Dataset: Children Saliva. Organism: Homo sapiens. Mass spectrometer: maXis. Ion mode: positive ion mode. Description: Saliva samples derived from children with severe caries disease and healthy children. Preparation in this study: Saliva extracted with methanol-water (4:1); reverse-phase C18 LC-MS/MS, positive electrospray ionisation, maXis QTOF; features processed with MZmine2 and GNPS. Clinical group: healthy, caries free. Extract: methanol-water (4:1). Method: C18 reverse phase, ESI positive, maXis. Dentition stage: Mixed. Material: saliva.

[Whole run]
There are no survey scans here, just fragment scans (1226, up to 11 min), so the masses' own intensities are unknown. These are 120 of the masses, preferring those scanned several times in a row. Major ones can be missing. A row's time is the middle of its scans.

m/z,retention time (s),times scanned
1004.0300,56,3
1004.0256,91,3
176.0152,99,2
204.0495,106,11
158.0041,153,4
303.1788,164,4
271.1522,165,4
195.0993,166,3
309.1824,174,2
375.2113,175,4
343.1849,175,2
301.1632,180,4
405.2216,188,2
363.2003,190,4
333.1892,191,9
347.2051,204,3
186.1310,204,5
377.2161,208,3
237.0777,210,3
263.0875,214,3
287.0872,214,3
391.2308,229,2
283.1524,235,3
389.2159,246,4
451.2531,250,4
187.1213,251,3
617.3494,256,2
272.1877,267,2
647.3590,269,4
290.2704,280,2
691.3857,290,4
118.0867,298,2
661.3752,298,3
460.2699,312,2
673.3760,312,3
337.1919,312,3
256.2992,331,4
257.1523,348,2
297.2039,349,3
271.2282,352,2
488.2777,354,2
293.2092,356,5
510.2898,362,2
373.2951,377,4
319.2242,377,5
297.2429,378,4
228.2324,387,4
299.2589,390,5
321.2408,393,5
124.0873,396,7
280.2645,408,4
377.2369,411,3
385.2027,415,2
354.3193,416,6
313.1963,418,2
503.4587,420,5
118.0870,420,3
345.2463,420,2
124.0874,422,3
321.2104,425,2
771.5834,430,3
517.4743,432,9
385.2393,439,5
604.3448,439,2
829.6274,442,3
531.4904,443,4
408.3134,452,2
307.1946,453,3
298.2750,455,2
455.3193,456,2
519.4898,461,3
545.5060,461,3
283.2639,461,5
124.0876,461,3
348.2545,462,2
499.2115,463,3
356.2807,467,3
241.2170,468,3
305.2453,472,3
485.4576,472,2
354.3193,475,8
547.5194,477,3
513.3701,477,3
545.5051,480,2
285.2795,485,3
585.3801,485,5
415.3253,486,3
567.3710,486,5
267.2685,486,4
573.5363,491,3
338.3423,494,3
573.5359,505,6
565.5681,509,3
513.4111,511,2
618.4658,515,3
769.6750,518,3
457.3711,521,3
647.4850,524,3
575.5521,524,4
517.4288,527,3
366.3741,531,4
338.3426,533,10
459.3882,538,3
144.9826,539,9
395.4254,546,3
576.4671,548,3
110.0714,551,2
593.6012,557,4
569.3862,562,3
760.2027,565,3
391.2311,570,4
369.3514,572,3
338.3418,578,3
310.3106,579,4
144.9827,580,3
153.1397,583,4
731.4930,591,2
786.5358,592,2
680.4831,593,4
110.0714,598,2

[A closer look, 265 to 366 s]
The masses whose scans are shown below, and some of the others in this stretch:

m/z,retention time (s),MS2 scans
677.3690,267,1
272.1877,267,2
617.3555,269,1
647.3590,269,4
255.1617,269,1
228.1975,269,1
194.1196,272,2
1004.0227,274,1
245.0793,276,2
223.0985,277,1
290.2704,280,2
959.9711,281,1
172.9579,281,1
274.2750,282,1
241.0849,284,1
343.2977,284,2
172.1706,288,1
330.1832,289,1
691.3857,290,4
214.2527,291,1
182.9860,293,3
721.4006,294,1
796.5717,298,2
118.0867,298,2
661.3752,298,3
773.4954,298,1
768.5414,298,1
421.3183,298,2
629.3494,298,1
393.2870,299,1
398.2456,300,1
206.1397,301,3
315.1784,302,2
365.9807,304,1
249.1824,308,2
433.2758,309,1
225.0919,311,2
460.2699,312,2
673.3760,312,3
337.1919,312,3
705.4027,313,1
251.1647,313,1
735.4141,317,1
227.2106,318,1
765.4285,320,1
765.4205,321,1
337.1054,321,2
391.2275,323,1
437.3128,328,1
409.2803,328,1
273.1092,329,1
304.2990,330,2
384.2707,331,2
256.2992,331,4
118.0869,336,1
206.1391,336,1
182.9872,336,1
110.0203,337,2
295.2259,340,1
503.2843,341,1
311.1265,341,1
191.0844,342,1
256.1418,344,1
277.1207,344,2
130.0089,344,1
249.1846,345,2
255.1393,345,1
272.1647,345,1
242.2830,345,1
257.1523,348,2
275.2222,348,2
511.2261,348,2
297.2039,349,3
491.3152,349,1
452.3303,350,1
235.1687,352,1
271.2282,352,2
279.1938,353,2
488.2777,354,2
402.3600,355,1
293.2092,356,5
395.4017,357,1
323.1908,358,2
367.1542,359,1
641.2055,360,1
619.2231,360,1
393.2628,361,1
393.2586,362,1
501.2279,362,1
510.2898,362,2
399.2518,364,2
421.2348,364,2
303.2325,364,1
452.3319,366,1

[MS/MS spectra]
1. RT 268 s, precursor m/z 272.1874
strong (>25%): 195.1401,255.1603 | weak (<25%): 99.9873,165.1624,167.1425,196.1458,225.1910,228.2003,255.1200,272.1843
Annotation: Ion formula probably C14H26NO4+. This scan alone may not settle the call.
Fragment ions:
m/z 167.1425 C11H19O+
m/z 255.1603 C14H23O4+
m/z 272.1843 precursor

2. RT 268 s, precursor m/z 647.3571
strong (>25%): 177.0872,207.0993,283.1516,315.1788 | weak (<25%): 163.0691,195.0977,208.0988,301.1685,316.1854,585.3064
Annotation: [M+H]+ of C24H46N12O9; best candidate, uncertain: COCN(COC)c1nc(NCOCNc2nc(N(COC)COC)nc(N(COC)COC)n2)nc(N(COC)COC)n1.
Possible structures for C24H46N12O9 [M+H]+ (probability):
COCN(COC)c1nc(NCOCNc2nc(N(COC)COC)nc(N(COC)COC)n2)nc(N(COC)COC)n1 (0.54)
not listed (0.46)
Fragment ions:
m/z 207.0993 C8H11N6O+
m/z 208.0988 C14H12N2+•
m/z 585.3064 C23H41N10O8+

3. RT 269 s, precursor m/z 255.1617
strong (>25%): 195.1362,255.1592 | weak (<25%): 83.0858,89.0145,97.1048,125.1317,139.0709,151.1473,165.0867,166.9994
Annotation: Low-mass fragments fit 151.1473 C11H19+, 125.1317 C9H17+, 83.0858 C6H11+. Formula: undetermined. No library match.

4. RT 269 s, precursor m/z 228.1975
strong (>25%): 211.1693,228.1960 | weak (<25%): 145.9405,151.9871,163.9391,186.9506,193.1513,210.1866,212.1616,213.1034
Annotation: Ion formula probably C13H26NO2+. This scan alone may not settle the call.

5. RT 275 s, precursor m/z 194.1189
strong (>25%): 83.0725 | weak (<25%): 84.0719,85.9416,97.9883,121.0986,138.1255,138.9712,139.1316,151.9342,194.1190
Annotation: Ion formula probably C11H16NO2+. This scan alone may not settle the call.
Possible structures (probability):
C#CC[N+]1(C)CCC=C(C(=O)OC)C1 as [M]+ (0.06)
2-amino-5-phenoxycyclopentan-1-ol, NC1CCC(Oc2ccccc2)C1O as [M+H]+ (0.04)
not listed (0.90)

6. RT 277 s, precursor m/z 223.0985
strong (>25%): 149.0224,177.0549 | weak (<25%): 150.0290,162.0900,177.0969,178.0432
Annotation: Ion formula probably C12H15O4+. This scan alone may not settle the call.
Possible structures for C12H14O4 [M+H]+ (probability):
Diethyl phthalate, CCOC(=O)c1ccccc1C(=O)OCC (0.43)
not listed (0.57)
Fragment ions:
m/z 149.0224 C8H5O3+
m/z 177.0549 C10H9O3+

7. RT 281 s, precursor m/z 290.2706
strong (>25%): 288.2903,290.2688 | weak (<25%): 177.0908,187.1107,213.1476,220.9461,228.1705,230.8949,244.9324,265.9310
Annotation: Ion formula probably C16H36NO3+. This scan alone may not settle the call. Much of the strong signal is not assigned to this ion.

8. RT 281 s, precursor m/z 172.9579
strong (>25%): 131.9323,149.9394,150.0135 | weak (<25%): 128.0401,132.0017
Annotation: Reads as inorganic or metal-containing ion. This scan alone may not settle the call.

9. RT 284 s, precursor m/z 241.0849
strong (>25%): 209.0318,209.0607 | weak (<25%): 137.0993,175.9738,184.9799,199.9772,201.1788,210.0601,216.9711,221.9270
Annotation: Ion formula probably C15H13O3+. This scan alone may not settle the call. Much of the strong signal is not assigned to this ion.

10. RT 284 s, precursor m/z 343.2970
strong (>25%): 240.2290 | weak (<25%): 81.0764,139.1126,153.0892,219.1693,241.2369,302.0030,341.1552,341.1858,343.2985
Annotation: Composition C19H39N2O3+; not identified further. This scan alone may not settle the call. Much of the strong signal is not assigned to this ion.

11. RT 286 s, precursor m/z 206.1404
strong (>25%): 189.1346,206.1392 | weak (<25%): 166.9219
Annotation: Ion C9H20NO4+, likely [M+H]+ of C9H19NO4; structure open. This scan alone may not settle the call.
Possible structures for C9H19NO4 [M+H]+ (probability):
Dexpanthenol, CC(C)(CO)C(O)C(=O)NCCCO (0.23)
not listed (0.77)

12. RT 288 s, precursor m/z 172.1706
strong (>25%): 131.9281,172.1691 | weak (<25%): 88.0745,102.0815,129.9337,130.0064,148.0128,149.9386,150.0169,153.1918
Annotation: Ion formula probably C10H22NO+. This scan alone may not settle the call.

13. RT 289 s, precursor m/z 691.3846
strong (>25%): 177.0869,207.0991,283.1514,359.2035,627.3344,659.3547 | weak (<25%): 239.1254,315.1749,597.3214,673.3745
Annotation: Ion C42H51N4O5+, likely [M+H]+ of C42H50N4O5; structure open. This scan alone may not settle the call.
Possible structures for C42H50N4O5 [M+H]+ (probability):
CCC12CC3CC4(CN5CCC67C(=C(C(=O)OC)CC8(CCOC48)C56)Nc4ccccc47)CN4c5ccccc5C5(CCN(CC(O)C1O)C25)C34 (0.21)
not listed (0.79)
Fragment ions:
m/z 177.0869 C6H13N2O4+
m/z 207.0991 C10H13N3O2+•
m/z 239.1254 C11H17N3O3+•
m/z 283.1514 C13H21N3O4+•
m/z 315.1749 C23H23O+
m/z 597.3214 C39H41N4O2+
m/z 627.3344 C40H43N4O3+
m/z 659.3547 C41H47N4O4+
m/z 673.3745 C42H49N4O4+

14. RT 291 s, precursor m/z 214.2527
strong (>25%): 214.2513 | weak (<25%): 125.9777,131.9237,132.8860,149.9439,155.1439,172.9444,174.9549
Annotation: Ion formula probably C14H32N+.

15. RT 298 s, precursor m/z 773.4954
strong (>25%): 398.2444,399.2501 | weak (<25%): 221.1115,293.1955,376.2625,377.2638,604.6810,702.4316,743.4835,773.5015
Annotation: Ion formula probably C42H66N6NaO6+. This ion alone may not settle the call.
Fragment ions:
m/z 743.4835 C41H64N6NaO5+
m/z 773.5015 precursor

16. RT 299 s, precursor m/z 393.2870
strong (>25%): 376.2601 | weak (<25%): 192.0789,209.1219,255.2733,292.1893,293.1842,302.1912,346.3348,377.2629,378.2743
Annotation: Ion formula probably C21H37N4O3+.
Fragment ions:
m/z 293.1842 C16H25N2O3+
m/z 376.2601 C21H34N3O3+

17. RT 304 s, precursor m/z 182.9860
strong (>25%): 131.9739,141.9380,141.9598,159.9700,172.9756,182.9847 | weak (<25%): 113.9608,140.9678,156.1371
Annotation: Reads as inorganic or metal-containing ion. This scan alone may not settle the call.

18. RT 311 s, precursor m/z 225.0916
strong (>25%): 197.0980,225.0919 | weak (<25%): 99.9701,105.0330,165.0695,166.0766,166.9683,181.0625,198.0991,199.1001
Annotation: Composition C15H13O2+; not identified further. This scan alone may not settle the call.

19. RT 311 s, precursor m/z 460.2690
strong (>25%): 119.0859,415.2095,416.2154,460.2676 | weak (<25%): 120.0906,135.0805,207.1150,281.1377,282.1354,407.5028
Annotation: Ion formula probably C27H34N5O2+. This scan alone may not settle the call.

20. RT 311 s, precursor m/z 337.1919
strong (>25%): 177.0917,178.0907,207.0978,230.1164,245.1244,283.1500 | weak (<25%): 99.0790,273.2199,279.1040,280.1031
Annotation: Ion formula probably C21H25N2O2+. Much of the strong signal is not assigned to this ion.

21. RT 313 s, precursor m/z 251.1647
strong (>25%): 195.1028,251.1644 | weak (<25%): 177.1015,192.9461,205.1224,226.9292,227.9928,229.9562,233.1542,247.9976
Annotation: Composition C15H23O3+; not identified further. This scan alone may not settle the call.

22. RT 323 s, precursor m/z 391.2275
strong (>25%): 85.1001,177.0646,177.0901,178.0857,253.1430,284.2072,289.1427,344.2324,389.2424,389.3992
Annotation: [M+H]+ of C15H30N6O6; best candidate, uncertain: Hexa(methoxymethyl)melamine, COCN(COC)c1nc(N(COC)COC)nc(N(COC)COC)n1. This scan alone may not settle the call.
Possible structures for C15H30N6O6 [M+H]+ (probability):
Hexa(methoxymethyl)melamine, COCN(COC)c1nc(N(COC)COC)nc(N(COC)COC)n1 (0.59)
not listed (0.41)
Fragment ions:
m/z 85.1001 C6H13+
m/z 177.0901 C11H13O2+
m/z 178.0857 C10H12NO2+
m/z 284.2072 C13H26N5O2+

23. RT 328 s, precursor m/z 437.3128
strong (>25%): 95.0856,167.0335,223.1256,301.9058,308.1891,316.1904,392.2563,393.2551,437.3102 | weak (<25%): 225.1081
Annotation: Neutral losses: C2H7N to 392.2563. Low-mass fragments fit 95.0856 C7H11+. Formula: undetermined. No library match.

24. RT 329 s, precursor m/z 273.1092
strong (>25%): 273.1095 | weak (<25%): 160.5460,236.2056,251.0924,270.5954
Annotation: Composition C14H18NaO4+; not identified further. This ion alone may not settle the call.

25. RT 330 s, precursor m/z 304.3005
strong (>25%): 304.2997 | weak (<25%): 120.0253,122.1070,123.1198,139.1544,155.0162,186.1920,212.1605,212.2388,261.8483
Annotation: Composition C21H38N+; not identified further.

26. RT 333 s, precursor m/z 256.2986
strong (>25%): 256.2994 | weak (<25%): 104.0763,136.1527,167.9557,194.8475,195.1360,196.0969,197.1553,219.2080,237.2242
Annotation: Ion formula probably C17H38N+. This scan alone may not settle the call.

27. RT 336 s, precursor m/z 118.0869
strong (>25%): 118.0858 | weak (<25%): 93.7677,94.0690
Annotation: Ion formula probably C5H12NO2+. This scan alone may not settle the call.

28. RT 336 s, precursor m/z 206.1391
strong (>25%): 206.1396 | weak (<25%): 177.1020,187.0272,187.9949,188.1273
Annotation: Ion formula probably C9H20NO4+.

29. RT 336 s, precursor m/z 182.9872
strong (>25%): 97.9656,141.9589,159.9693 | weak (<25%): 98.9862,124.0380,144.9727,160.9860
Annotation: Probably not a sample metabolite as such: iron adduct ion, FeC5H7N2O2+.

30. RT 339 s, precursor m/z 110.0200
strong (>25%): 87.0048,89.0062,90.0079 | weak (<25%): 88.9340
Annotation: Reads as inorganic or metal-containing ion. This scan alone may not settle the call.

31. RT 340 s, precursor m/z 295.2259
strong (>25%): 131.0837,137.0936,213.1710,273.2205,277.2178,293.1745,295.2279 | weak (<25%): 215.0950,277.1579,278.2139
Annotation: Ion formula probably C18H31O3+. This scan alone may not settle the call. Much of the strong signal is not assigned to this ion.

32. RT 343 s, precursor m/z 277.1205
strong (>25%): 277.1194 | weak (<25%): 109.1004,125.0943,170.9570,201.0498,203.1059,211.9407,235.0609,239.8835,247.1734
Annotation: Ion formula probably C17H18NaO2+. This ion alone may not settle the call.

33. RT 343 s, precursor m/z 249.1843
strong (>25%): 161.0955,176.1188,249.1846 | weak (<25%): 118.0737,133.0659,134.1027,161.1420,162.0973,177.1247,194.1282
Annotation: Ion C16H25O2+, likely [M+H]+ of C16H24O2; structure open. This scan alone may not settle the call.
Fragment ions:
m/z 161.0955 C11H13O+
m/z 176.1188 C12H16O+•
m/z 249.1846 precursor

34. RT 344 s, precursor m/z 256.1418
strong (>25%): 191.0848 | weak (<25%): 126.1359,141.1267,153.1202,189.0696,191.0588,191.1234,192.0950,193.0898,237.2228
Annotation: Ion formula probably C17H19O2+. The selected precursor is its M+1 isotope peak.

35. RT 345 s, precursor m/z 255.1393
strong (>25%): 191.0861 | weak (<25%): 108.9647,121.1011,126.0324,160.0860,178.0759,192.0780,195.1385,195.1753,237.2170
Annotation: Likely 9,9-bis(methoxymethyl)fluorene, COCC1(COC)c2ccccc2-c2ccccc21 (C17H18O2, [M+H]+).
Possible structures for C17H18O2 [M+H]+ (probability):
9,9-bis(methoxymethyl)fluorene, COCC1(COC)c2ccccc2-c2ccccc21 (0.70)
not listed (0.30)
Fragment ions:
m/z 121.1011 C9H13+
m/z 191.0861 C15H11+

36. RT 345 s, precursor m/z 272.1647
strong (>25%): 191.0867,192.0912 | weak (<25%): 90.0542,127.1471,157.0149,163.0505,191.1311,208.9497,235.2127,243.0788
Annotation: Appears at about the same time as scan 35, and together they fit one molecule, C17H18O2, as [M+H]+ there and [M+NH4]+ here. The ion is then C17H22NO2+.
Possible structures for C17H18O2 [M+NH4]+ (probability):
9,9-bis(methoxymethyl)fluorene, COCC1(COC)c2ccccc2-c2ccccc21 (0.12)
not listed (0.88)
Fragment ions:
m/z 90.0542 C3H8NO2+
m/z 191.0867 C15H11+
m/z 191.1311 C12H17NO+•

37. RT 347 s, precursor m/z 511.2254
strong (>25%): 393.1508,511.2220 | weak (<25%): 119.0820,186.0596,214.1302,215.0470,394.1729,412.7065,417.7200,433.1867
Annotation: Ion formula probably C29H36O6P+. This scan alone may not settle the call.

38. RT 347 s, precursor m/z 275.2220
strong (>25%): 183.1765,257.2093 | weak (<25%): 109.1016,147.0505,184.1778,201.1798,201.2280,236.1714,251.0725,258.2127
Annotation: Tentatively the lipid MG 12:0 (C15H30O4, [M+H]+). This scan alone may not settle the call.
Fragment ions:
m/z 109.1016 C8H13+
m/z 257.2093 C15H29O3+

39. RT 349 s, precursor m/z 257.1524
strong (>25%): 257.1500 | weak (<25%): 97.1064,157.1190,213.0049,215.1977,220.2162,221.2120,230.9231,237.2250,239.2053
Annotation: Ion formula probably C15H22NaO2+. This ion alone may not settle the call.

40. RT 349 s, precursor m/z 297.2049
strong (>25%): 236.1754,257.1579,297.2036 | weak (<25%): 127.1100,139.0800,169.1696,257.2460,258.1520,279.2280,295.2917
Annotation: Elutes with scan 38, and the two masses fit one molecule, C15H30O4, as [M+H]+ there and [M+Na]+ here. The ion is then C15H30NaO4+.

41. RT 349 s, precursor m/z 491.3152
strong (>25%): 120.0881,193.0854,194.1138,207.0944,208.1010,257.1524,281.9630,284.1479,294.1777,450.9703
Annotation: Ion formula probably C30H44NaO4+. This scan alone may not settle the call. Much of the strong signal is not assigned to this ion.

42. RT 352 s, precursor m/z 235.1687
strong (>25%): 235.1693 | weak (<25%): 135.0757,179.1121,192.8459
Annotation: Ion formula probably C15H23O2+.

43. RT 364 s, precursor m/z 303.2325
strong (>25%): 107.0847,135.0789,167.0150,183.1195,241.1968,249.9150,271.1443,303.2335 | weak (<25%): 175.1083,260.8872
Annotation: Ion formula probably C20H31O2+. Much of the strong signal is not assigned to this ion.

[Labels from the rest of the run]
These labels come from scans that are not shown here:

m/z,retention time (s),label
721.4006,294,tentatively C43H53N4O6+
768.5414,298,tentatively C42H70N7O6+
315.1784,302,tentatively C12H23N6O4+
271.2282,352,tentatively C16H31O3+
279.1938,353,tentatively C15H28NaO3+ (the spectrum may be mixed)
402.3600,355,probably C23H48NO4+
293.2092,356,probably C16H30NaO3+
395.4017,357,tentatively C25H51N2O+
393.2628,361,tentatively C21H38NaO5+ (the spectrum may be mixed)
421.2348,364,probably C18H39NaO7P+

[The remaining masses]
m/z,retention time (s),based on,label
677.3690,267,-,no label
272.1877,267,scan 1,tentatively C14H26NO4+
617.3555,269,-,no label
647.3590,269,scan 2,"tentatively COCN(COC)c1nc(NCOCNc2nc(N(COC)COC)nc(N(COC)COC)n2)nc(N(COC)COC)n1, C24H46N12O9 [M+H]+, usually a lab contaminant"
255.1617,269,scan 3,no label
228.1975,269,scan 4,tentatively C13H26NO2+
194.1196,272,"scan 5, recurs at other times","tentatively C11H16NO2+ (perhaps background, or a peak's tail)"
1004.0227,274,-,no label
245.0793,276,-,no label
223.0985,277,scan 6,tentatively C12H15O4+
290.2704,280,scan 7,tentatively C16H36NO3+ (the spectrum may be mixed)
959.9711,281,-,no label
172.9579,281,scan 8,probably an inorganic or metal-containing ion
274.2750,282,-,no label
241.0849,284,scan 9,tentatively C15H13O3+ (the spectrum may be mixed)
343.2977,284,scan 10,probably C19H39N2O3+ (the spectrum may be mixed)
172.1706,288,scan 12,tentatively C10H22NO+
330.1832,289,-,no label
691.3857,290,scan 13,probably C42H50N4O5 [M+H]+
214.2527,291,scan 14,tentatively C14H32N+
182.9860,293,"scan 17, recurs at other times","probably an inorganic or metal-containing ion (perhaps background, or a peak's tail)"
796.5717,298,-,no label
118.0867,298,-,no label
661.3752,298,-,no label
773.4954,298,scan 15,tentatively C42H66N6NaO6+
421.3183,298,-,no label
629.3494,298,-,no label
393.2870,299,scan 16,tentatively C21H37N4O3+
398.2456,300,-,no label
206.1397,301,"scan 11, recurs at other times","probably C9H19NO4 [M+H]+ (perhaps background, or a peak's tail)"
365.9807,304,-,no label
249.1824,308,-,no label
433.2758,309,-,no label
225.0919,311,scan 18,probably C15H13O2+
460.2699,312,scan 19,tentatively C27H34N5O2+
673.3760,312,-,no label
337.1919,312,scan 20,tentatively C21H25N2O2+ (the spectrum may be mixed)
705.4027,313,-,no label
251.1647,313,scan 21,probably C15H23O3+
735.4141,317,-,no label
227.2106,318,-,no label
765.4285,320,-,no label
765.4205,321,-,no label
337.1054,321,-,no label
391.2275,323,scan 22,"tentatively Hexa(methoxymethyl)melamine, C15H30N6O6 [M+H]+, usually a lab contaminant"
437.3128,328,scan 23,no label
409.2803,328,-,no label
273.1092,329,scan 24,probably C14H18NaO4+
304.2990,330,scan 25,probably C21H38N+
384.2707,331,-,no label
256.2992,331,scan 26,tentatively C17H38N+
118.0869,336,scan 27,tentatively C5H12NO2+
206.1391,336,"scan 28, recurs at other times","tentatively C9H20NO4+ (perhaps background, or a peak's tail)"
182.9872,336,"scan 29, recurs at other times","probably an iron adduct ion (perhaps background, or a peak's tail)"
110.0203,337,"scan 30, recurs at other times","probably an inorganic or metal-containing ion (perhaps background, or a peak's tail)"
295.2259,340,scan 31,tentatively C18H31O3+ (the spectrum may be mixed)
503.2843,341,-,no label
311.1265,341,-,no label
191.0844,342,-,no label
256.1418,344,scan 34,perhaps an isotope peak of C17H19O2+
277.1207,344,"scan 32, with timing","probably [M+Na]+ of the molecule that gives 255.1393 (likely 9,9-bis(methoxymethyl)fluorene)"
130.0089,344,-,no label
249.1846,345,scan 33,probably C16H24O2 [M+H]+
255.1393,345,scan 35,"likely 9,9-bis(methoxymethyl)fluorene, C17H18O2 [M+H]+"
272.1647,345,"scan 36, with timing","probably [M+NH4]+ of the molecule that gives 255.1393 (likely 9,9-bis(methoxymethyl)fluorene)"
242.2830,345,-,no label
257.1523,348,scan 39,tentatively C15H22NaO2+
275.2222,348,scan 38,"tentatively MG 12:0, C15H30O4 [M+H]+"
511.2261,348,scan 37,tentatively C29H36O6P+
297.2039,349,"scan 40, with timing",probably [M+Na]+ of the molecule that gives 275.2222 (tentatively MG 12:0)
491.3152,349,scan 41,tentatively C30H44NaO4+ (the spectrum may be mixed)
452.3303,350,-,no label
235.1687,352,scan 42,tentatively C15H23O2+
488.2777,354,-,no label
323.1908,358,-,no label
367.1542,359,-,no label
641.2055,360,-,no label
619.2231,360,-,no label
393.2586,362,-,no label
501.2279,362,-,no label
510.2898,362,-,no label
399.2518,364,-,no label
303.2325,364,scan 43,tentatively C20H31O2+ (the spectrum may be mixed)
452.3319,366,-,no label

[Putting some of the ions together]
- At 345 s, 3 masses probably come from one molecule, likely 9,9-bis(methoxymethyl)fluorene (C17H18O2): 255.1393 [M+H]+, 277.1207 [M+Na]+ and 272.1647 [M+NH4]+.
- At 348 s, 2 masses probably come from one molecule, tentatively MG 12:0 (C15H30O4): 275.2222 [M+H]+ and 297.2039 [M+Na]+.